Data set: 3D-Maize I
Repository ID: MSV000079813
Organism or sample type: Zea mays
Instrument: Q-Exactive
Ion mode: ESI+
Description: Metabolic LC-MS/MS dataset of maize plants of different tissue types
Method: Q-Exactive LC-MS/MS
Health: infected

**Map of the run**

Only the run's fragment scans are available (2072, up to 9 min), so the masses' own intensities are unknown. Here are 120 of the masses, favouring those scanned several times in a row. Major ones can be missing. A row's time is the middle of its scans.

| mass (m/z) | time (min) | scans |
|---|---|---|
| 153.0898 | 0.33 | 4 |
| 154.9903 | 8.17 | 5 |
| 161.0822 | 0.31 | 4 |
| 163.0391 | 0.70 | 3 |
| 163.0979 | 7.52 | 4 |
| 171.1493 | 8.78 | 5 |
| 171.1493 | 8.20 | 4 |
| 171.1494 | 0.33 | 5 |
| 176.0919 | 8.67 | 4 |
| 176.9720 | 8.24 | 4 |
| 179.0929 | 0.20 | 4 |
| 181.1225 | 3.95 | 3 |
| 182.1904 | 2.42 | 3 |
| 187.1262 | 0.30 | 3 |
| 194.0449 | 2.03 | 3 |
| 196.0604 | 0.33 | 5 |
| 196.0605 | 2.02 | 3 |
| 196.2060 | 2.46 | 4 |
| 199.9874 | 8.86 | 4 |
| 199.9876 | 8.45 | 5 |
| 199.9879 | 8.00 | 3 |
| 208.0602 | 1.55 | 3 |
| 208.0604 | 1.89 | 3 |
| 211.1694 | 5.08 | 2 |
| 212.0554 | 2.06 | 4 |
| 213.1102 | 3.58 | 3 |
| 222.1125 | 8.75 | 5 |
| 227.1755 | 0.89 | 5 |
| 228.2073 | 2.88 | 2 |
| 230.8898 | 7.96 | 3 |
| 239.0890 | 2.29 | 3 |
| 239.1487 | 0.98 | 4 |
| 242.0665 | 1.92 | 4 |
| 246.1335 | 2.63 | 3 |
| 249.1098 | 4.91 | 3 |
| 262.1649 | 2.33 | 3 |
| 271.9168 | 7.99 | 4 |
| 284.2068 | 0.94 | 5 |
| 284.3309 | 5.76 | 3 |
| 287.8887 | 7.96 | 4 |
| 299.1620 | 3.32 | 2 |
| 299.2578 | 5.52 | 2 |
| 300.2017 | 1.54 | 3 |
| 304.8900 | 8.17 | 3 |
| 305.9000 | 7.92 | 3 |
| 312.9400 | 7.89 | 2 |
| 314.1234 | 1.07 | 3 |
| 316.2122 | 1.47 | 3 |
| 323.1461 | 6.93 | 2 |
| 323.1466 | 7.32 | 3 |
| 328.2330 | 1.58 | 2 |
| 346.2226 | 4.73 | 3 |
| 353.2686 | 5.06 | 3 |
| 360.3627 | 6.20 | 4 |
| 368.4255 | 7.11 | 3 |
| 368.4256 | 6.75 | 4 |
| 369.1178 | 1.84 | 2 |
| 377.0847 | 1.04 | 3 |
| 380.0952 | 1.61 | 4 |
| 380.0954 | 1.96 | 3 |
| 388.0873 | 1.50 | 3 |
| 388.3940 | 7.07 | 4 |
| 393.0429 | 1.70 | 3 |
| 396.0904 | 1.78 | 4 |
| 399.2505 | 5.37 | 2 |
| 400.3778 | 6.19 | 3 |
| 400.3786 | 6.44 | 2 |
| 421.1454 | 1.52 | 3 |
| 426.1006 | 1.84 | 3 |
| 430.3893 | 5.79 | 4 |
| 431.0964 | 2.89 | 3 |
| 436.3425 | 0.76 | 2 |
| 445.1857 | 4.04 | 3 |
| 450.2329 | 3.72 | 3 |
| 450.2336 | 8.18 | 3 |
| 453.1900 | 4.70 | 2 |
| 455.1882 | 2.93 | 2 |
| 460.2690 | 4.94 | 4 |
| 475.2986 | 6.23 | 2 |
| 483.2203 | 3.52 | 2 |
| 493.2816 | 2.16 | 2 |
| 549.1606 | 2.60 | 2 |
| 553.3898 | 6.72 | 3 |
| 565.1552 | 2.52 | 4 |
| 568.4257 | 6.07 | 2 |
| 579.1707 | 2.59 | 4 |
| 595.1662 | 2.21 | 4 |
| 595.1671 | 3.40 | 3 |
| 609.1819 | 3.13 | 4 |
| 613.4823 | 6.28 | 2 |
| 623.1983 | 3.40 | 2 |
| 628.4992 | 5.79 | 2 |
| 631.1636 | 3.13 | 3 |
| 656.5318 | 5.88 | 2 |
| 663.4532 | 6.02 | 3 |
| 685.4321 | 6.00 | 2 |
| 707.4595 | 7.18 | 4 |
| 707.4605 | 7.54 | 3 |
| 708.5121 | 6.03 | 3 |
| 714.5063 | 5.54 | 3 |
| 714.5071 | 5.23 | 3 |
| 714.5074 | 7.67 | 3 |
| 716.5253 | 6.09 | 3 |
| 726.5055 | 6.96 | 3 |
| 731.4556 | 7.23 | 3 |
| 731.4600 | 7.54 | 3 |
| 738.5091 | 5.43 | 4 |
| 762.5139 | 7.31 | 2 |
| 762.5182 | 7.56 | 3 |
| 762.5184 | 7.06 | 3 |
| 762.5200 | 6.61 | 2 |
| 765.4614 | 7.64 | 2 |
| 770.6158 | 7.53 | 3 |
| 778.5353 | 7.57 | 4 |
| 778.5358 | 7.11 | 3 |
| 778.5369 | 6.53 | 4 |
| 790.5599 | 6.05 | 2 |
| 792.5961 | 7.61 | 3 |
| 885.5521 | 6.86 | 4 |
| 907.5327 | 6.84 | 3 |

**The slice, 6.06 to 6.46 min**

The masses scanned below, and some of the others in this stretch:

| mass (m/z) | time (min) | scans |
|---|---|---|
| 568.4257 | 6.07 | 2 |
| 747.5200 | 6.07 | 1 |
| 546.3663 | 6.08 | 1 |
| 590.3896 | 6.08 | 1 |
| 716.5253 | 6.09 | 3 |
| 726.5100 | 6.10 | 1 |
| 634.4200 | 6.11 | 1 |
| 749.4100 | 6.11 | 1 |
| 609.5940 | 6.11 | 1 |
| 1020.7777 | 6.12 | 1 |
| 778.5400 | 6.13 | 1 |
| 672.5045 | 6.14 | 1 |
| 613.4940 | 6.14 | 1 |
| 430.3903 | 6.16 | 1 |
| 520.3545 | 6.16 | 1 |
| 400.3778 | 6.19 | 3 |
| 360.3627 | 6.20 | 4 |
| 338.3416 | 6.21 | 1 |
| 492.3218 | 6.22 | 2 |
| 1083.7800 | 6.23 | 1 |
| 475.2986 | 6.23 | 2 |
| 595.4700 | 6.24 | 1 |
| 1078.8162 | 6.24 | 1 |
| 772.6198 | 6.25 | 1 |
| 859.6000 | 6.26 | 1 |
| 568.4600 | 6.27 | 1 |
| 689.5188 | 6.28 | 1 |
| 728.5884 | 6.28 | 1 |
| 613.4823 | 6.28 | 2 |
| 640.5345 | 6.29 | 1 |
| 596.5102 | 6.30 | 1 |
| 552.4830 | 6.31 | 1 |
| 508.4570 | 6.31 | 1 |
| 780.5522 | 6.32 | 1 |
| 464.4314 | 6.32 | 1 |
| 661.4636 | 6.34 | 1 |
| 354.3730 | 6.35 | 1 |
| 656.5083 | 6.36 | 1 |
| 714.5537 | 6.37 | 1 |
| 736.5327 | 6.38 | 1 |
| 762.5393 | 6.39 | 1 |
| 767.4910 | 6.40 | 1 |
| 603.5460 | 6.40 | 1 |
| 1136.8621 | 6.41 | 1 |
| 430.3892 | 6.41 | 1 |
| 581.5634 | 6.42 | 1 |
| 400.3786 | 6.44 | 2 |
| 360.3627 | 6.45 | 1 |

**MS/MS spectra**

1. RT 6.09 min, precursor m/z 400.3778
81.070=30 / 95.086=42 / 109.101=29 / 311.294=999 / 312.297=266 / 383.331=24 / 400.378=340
Tentatively 2-hydroxyethyl-dimethyl-(2-octadecanoyloxyethyl)azanium, CCCCCCCCCCCCCCCCCC(=O)OCC[N+](C)(C)CCO or a related isomer (C24H50NO3, [M]+).
Assigned peaks:
95.086 C7H11+
311.294 C20H39O2+ (C4H11NO lost)
400.378 precursor

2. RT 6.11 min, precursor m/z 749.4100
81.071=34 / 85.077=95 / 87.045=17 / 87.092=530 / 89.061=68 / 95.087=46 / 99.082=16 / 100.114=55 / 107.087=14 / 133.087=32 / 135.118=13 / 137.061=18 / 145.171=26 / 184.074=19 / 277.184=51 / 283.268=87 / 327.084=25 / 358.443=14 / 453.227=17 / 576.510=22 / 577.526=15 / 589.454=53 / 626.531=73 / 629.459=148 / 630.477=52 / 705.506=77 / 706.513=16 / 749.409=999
Low-mass fragments fit 133.087 C6H13O3+, 87.092 C4H11N2+.

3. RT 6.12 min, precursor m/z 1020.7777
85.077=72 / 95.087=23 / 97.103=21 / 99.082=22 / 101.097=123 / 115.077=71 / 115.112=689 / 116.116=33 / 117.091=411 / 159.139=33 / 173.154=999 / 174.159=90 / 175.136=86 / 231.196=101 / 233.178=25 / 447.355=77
Ion formula probably C52H110NO17+.
Structure candidates for C52H106O17 [M+NH4]+, most likely first:
CCCCOCC(C)OCC(C)OCC(C)OCC(C)OCC(C)OCC(C)OCC(C)OCC(C)OCC(C)OCC(C)OCC(C)OCC(C)OCC(C)OCC(C)OCC(C)OCC(C)O: 0.48
none of these: 0.52
Assigned peaks:
101.097 C6H13O+
115.112 C7H15O+
117.091 C6H13O2+
173.154 C10H21O2+
231.196 C13H27O3+

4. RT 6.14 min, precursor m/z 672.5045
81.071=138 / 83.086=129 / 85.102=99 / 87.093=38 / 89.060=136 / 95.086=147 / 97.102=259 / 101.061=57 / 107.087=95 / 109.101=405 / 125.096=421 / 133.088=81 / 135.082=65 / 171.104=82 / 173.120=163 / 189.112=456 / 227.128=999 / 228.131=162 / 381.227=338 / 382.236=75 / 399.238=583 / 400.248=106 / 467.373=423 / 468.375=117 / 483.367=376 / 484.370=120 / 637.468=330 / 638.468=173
Ion formula probably C37H70NO9+.
Assigned peaks:
81.071 C6H9+
83.086 C6H11+
95.086 C7H11+
97.102 C7H13+
101.061 C5H9O2+
109.101 C8H13+
125.096 C8H13O+
173.120 C12H15N+•
189.112 C9H17O4+
227.128 C12H19O4+
399.238 C21H35O7+
467.373 C28H51O5+
483.367 C28H51O6+
637.468 C37H65O8+ (H2O + NH3 lost)

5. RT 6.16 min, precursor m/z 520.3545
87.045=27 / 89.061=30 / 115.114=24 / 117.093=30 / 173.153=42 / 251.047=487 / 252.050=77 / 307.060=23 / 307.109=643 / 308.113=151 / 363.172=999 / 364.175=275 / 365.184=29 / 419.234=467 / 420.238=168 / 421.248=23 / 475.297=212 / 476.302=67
Tentatively bis(2,4-ditert-butylphenyl) ethyl phosphate, CCOP(=O)(Oc1ccc(C(C)(C)C)cc1C(C)(C)C)Oc1ccc(C(C)(C)C)cc1C(C)(C)C (C30H47O4P, [M+NH4]+).
Structure candidates for C30H47O4P [M+NH4]+, most likely first:
bis(2,4-ditert-butylphenyl) ethyl phosphate, CCOP(=O)(Oc1ccc(C(C)(C)C)cc1C(C)(C)C)Oc1ccc(C(C)(C)C)cc1C(C)(C)C: 0.67
none of these: 0.33
Assigned peaks:
251.047 C12H12O4P+
307.109 C16H20O4P+
363.172 C20H28O4P+
419.234 C24H36O4P+
475.297 C28H44O4P+ (C2H7N lost)

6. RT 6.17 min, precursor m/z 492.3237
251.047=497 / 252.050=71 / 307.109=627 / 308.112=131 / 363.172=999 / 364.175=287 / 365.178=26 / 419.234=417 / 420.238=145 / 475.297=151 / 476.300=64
Tentatively bis(2,4-ditert-butylphenyl) hydrogen phosphate, CC(C)(C)c1ccc(OP(=O)(O)Oc2ccc(C(C)(C)C)cc2C(C)(C)C)c(C(C)(C)C)c1 (C28H43O4P, [M+NH4]+).
Structure candidates for C28H43O4P [M+NH4]+, most likely first:
bis(2,4-ditert-butylphenyl) hydrogen phosphate, CC(C)(C)c1ccc(OP(=O)(O)Oc2ccc(C(C)(C)C)cc2C(C)(C)C)c(C(C)(C)C)c1: 0.64
bis(2,6-ditert-butylphenyl) hydrogen phosphate, CC(C)(C)c1cccc(C(C)(C)C)c1OP(=O)(O)Oc1c(C(C)(C)C)cccc1C(C)(C)C: 0.04
bis(3,5-ditert-butylphenyl) hydrogen phosphate, CC(C)(C)c1cc(OP(=O)(O)Oc2cc(C(C)(C)C)cc(C(C)(C)C)c2)cc(C(C)(C)C)c1: 0.03
none of these: 0.29
Assigned peaks:
251.047 C12H12O4P+
307.109 C16H20O4P+
363.172 C20H28O4P+
419.234 C24H36O4P+ (C4H11N lost)
475.297 C28H44O4P+ (NH3 lost)

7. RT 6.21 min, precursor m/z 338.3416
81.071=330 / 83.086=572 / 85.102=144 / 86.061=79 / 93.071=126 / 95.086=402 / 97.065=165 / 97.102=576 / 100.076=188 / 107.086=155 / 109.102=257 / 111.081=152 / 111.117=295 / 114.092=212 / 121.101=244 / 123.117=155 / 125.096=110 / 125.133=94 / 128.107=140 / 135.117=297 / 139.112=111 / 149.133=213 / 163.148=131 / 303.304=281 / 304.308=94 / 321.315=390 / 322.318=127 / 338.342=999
C22H44NO+; most likely C22H43NO as [M+H]+. No structure assigned. Likely class: Fatty Acyls.
Assigned peaks:
81.071 C6H9+
83.086 C6H11+
85.102 C6H13+
86.061 C4H8NO+
95.086 C7H11+
97.065 C6H9O+
97.102 C7H13+
100.076 C5H10NO+
107.086 C8H11+
109.102 C8H13+
111.081 C7H11O+
111.117 C8H15+
114.092 C6H12NO+
121.101 C9H13+
123.117 C9H15+
125.096 C8H13O+
125.133 C9H17+
128.107 C7H14NO+
135.117 C10H15+
139.112 C9H15O+
149.133 C11H17+
163.148 C12H19+
303.304 C22H39+ (H2O + NH3 lost)
321.315 C22H41O+ (NH3 lost)
338.342 precursor

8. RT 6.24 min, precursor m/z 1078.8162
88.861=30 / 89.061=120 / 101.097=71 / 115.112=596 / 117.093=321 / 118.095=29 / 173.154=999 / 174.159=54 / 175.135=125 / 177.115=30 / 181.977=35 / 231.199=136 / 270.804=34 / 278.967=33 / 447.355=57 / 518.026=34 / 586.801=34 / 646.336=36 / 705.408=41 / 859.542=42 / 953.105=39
Low-mass fragments fit 173.154 C10H21O2+, 115.112 C7H15O+.

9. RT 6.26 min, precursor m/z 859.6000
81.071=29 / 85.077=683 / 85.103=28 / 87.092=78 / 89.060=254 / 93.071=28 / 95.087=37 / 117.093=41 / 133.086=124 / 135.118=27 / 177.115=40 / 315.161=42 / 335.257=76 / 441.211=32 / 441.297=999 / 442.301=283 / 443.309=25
Low-mass fragments fit 133.086 C6H13O3+, 89.060 C4H9O2+, 87.092 C4H11N2+, 85.077 C4H9N2+.

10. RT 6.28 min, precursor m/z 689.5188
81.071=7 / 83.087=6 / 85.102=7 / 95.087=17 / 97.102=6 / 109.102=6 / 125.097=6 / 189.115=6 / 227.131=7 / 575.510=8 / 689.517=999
Ion formula probably C38H73O10+. A better scan would help confirm this.

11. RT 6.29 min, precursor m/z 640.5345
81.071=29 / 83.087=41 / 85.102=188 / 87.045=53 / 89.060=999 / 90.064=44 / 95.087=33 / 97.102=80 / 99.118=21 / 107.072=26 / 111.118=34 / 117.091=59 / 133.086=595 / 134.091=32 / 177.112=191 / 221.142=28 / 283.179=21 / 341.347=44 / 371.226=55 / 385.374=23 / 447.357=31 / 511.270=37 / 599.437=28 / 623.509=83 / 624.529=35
Tentatively CCCCCCCCCCCCCCCCCCOCCOCCOCCOCCOCCOCCOCCOCCO or a related isomer (C34H70O9, [M+NH4]+).
Assigned peaks:
85.102 C6H13+
87.045 C4H7O2+
97.102 C7H13+
117.091 C6H13O2+
623.509 C34H71O9+ (NH3 lost)

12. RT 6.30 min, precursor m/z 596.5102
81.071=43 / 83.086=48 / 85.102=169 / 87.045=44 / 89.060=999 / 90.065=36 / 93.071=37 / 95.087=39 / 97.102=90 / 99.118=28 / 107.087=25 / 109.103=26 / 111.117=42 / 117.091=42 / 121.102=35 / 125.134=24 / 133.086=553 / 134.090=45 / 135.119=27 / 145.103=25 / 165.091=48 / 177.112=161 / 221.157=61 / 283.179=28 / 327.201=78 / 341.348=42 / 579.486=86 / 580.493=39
Tentatively CCCCCCCCCCCCCCCCCCOCCOCCOCCOCCOCCOCCOCCO or a related isomer (C32H66O8, [M+NH4]+). Likely class: Organooxygen compounds.
Assigned peaks:
81.071 C6H9+
83.086 C6H11+
85.102 C6H13+
87.045 C4H7O2+
97.102 C7H13+
111.117 C8H15+
117.091 C6H13O2+
165.091 C10H13O2+
327.201 C14H31O8+
579.486 C32H67O8+ (NH3 lost)

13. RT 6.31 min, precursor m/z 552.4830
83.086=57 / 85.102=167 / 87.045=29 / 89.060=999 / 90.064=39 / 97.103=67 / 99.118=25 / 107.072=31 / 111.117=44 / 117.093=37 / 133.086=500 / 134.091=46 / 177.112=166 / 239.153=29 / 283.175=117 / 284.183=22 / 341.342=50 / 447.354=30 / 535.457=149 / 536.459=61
Likely CCCCCCCCCCCCCCCCCCOCCOCCOCCOCCOCCOCCO or a close isomer (C30H62O7, [M+NH4]+). Likely class: Organooxygen compounds.
Assigned peaks:
83.086 C6H11+
85.102 C6H13+
111.117 C8H15+
283.175 C12H27O7+
535.457 C30H63O7+ (NH3 lost)

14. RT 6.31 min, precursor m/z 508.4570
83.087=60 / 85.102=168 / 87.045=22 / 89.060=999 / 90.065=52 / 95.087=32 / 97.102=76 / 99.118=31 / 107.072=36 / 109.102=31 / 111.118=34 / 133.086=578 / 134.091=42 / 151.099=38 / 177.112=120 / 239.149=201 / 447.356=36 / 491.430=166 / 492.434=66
Tentatively 2-[2-[2-[2-(2-octadecoxyethoxy)ethoxy]ethoxy]ethoxy]ethanol, CCCCCCCCCCCCCCCCCCOCCOCCOCCOCCOCCO or a related isomer (C28H58O6, [M+NH4]+).
Assigned peaks:
85.102 C6H13+
97.102 C7H13+
239.149 C10H23O6+
491.430 C28H59O6+ (NH3 lost)

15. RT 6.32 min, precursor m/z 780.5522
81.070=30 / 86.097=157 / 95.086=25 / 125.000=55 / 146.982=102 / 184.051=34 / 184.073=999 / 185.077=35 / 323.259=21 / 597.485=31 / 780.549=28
Likely the lipid PC 36:5 (C44H78NO8P, [M+H]+).
Assigned peaks:
86.097 C5H12N+
125.000 C2H6O4P+
184.073 C5H15NO4P+
780.549 precursor

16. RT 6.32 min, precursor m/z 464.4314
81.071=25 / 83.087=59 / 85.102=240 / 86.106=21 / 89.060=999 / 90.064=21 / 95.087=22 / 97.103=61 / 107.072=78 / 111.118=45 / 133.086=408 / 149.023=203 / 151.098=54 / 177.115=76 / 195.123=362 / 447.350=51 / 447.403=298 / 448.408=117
Tentatively 2-[2-[2-(2-octadecoxyethoxy)ethoxy]ethoxy]ethanol, CCCCCCCCCCCCCCCCCCOCCOCCOCCOCCO or a related isomer (C26H54O5, [M+NH4]+). Likely class: Organooxygen compounds.
Assigned peaks:
85.102 C6H13+
195.123 C8H19O5+
447.403 C26H55O5+ (NH3 lost)

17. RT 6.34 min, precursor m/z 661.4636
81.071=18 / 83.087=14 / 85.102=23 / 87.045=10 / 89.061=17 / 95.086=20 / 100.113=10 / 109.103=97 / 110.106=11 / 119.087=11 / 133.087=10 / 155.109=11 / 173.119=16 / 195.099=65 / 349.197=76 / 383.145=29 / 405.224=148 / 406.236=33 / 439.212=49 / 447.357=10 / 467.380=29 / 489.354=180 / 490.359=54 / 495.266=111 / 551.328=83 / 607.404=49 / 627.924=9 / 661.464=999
Comes out with scan 11, and together they fit one molecule, C34H70O9, as [M+NH4]+ there and [M+K]+ here. Without that clue: Ion formula probably C37H66NaO8+. A better scan would help confirm this.

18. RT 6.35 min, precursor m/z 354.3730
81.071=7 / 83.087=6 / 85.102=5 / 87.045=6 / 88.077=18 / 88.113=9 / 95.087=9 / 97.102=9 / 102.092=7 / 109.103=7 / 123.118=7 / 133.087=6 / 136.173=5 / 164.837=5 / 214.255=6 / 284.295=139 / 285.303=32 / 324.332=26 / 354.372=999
Ion formula probably C23H48NO+. A better scan would help confirm this.
Assigned peaks:
95.087 C7H11+
284.295 C18H38NO+ (C5H10 lost)
354.372 precursor

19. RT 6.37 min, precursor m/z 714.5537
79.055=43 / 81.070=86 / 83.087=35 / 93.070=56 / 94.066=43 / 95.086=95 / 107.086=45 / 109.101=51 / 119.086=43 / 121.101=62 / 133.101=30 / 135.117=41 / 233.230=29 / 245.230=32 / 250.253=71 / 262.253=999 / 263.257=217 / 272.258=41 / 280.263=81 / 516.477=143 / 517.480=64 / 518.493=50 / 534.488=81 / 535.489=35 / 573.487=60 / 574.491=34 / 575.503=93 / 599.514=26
Tentatively the lipid HexCer 34:2;O3 (C40H75NO9, [M+H]+).
Assigned peaks:
79.055 C6H7+
81.070 C6H9+
93.070 C7H9+
94.066 C6H8N+
95.086 C7H11+
107.086 C8H11+
109.101 C8H13+
119.086 C9H11+
121.101 C9H13+
135.117 C10H15+
250.253 C17H32N+
262.253 C18H32N+
272.258 C16H34NO2+
280.263 C18H34NO+
516.477 C34H62NO2+
518.493 C34H64NO2+
534.488 C34H64NO3+
573.487 C37H65O4+
575.503 C37H67O4+

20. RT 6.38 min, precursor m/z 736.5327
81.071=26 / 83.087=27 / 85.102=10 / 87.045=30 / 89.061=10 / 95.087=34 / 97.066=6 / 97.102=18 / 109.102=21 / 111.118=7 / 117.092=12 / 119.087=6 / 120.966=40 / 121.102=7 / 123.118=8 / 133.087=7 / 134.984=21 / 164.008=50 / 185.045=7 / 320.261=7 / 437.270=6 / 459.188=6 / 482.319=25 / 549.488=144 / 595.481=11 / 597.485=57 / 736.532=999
Comes out with scan 19, and together they fit one molecule, C40H75NO9, as [M+H]+ there and [M+Na]+ here. So this ion is probably C40H75NNaO9+.
Assigned peaks:
117.092 C6H13O2+
121.102 C9H13+
123.118 C9H15+
164.008 C6H5NaO4+•
185.045 C8H9O5+
595.481 C32H67O9+
597.485 C37H66NaO4+
736.532 precursor

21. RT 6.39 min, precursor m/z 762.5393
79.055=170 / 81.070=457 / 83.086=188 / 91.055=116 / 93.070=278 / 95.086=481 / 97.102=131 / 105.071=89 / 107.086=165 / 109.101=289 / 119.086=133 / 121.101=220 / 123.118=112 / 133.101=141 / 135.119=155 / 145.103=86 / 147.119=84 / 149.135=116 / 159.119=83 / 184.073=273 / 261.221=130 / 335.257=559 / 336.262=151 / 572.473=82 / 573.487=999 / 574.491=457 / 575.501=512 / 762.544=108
Low-mass fragments fit 133.101 C10H13+, 121.101 C9H13+, 119.086 C9H11+, 109.101 C8H13+, 107.086 C8H11+, 97.102 C7H13+, 95.086 C7H11+, 93.070 C7H9+, 91.055 C7H7+, 83.086 C6H11+, 81.070 C6H9+, 79.055 C6H7+.

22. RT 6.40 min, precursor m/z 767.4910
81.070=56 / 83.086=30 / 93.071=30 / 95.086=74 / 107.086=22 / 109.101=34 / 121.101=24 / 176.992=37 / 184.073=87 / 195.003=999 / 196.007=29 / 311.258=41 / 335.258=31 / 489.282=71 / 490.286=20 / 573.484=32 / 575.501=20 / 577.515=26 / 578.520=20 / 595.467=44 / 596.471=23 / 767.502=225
Low-mass fragments fit 95.086 C7H11+, 81.070 C6H9+.

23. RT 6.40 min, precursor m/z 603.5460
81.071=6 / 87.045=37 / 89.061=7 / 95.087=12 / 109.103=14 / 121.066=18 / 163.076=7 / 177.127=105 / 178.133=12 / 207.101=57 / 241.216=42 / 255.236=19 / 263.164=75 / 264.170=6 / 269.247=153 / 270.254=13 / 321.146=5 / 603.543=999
C36H72N2NaO3+; most likely C36H72N2O3 as [M+Na]+. No structure assigned. This ion alone may not settle the call.
Assigned peaks:
81.071 C6H9+
87.045 C4H7O2+
163.076 C10H11O2+
177.127 C12H17O+
241.216 C15H29O2+
269.247 C17H33O2+
603.543 precursor

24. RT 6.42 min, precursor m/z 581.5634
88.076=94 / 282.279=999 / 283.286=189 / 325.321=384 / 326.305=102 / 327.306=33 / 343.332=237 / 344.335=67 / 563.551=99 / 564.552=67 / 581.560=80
Elutes with scan 23, and together they fit one molecule, C36H72N2O3, as [M+Na]+ there and [M+H]+ here. Tentatively CCCCCCCCCCCCCCCC(=O)NCCN(CCO)C(=O)CCCCCCCCCCCCCCC or a related isomer (C36H72N2O3, [M+H]+). Likely class: Fatty Acyls.
Assigned peaks:
88.076 C4H10NO+
282.279 C18H36NO+
325.321 C20H41N2O+
326.305 C20H40NO2+
343.332 C20H43N2O2+
563.551 C36H71N2O2+ (H2O lost)
581.560 precursor

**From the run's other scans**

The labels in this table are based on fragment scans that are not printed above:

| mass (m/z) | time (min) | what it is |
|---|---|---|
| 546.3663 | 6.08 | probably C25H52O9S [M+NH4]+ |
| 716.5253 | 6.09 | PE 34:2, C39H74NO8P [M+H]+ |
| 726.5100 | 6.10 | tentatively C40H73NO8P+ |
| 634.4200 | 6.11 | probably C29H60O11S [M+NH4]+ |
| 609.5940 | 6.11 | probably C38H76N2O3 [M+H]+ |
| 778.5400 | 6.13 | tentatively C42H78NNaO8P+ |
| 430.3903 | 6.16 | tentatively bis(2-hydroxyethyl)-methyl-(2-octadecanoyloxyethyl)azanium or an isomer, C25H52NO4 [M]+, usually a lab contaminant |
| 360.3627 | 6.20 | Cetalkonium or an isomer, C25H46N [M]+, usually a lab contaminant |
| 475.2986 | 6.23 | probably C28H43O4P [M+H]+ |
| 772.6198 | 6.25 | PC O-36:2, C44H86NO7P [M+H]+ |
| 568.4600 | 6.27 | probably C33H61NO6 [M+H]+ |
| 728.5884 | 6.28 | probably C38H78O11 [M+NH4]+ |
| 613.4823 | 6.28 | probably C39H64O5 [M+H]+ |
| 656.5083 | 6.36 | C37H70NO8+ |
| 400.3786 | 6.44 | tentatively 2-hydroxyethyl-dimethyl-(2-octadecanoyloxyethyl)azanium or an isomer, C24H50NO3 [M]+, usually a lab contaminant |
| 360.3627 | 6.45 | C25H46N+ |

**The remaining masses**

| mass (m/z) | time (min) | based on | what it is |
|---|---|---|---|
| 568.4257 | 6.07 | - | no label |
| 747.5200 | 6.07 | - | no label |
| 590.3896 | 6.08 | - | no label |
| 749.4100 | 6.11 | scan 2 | no label |
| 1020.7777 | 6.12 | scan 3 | tentatively C52H110NO17+ |
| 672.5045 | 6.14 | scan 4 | tentatively C37H70NO9+ |
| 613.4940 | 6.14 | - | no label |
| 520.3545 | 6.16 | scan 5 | tentatively bis(2,4-ditert-butylphenyl) ethyl phosphate, C30H47O4P [M+NH4]+, usually a lab contaminant |
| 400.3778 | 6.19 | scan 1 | tentatively 2-hydroxyethyl-dimethyl-(2-octadecanoyloxyethyl)azanium or an isomer, C24H50NO3 [M]+, usually a lab contaminant |
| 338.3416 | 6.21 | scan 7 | probably C22H43NO [M+H]+ |
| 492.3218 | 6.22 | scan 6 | tentatively bis(2,4-ditert-butylphenyl) hydrogen phosphate, C28H43O4P [M+NH4]+, usually a lab contaminant |
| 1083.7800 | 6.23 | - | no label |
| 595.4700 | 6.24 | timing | probably [M+H-H2O]+ of the molecule that gives 613.4823 (C39H64O5) |
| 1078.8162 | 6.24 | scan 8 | no label |
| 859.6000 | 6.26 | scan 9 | no label |
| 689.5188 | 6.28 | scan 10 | tentatively C38H73O10+ |
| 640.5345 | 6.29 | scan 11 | tentatively CCCCCCCCCCCCCCCCCCOCCOCCOCCOCCOCCOCCOCCOCCO or an isomer, C34H70O9 [M+NH4]+, usually a lab contaminant |
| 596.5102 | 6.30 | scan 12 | tentatively CCCCCCCCCCCCCCCCCCOCCOCCOCCOCCOCCOCCOCCO or an isomer, C32H66O8 [M+NH4]+, usually a lab contaminant |
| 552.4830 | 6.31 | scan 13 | likely CCCCCCCCCCCCCCCCCCOCCOCCOCCOCCOCCOCCO or an isomer, C30H62O7 [M+NH4]+, usually a lab contaminant |
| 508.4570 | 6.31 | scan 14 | tentatively 2-[2-[2-[2-(2-octadecoxyethoxy)ethoxy]ethoxy]ethoxy]ethanol or an isomer, C28H58O6 [M+NH4]+, usually a lab contaminant |
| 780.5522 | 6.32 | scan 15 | likely PC 36:5, C44H78NO8P [M+H]+ |
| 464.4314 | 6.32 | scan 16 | tentatively 2-[2-[2-(2-octadecoxyethoxy)ethoxy]ethoxy]ethanol or an isomer, C26H54O5 [M+NH4]+, usually a lab contaminant |
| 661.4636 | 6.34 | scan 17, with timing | tentatively C37H66NaO8+, though it may just be [M+K]+ of the molecule that gives 640.5345 (tentatively CCCCCCCCCCCCCCCCCCOCCOCCOCCOCCOCCOCCOCCOCCO or an isomer), usually a lab contaminant |
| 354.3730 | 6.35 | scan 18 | tentatively C23H48NO+ |
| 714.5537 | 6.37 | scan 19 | tentatively HexCer 34:2;O3, C40H75NO9 [M+H]+ |
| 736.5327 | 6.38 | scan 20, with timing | probably [M+Na]+ of the molecule that gives 714.5537 (tentatively HexCer 34:2;O3) |
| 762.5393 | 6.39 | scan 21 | no label |
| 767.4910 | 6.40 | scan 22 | no label |
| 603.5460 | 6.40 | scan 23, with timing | probably [M+Na]+ of the molecule that gives 581.5634 (C36H72N2O3), usually a lab contaminant |
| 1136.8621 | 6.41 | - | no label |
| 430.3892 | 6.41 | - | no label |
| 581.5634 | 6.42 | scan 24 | tentatively CCCCCCCCCCCCCCCC(=O)NCCN(CCO)C(=O)CCCCCCCCCCCCCCC or an isomer, C36H72N2O3 [M+H]+, usually a lab contaminant |

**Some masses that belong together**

- At 6.28 min, 2 masses probably come from one molecule, C39H64O5: 613.4823 [M+H]+ and 595.4700 [M+H-H2O]+.
- At 6.37 min, 2 masses probably come from one molecule, tentatively HexCer 34:2;O3 (C40H75NO9): 714.5537 [M+H]+ and 736.5327 [M+Na]+.
- At 6.42 min, 2 masses probably come from one molecule, tentatively CCCCCCCCCCCCCCCC(=O)NCCN(CCO)C(=O)CCCCCCCCCCCCCCC or an isomer (C36H72N2O3), usually a lab contaminant: 581.5634 [M+H]+ and 603.5460 [M+Na]+.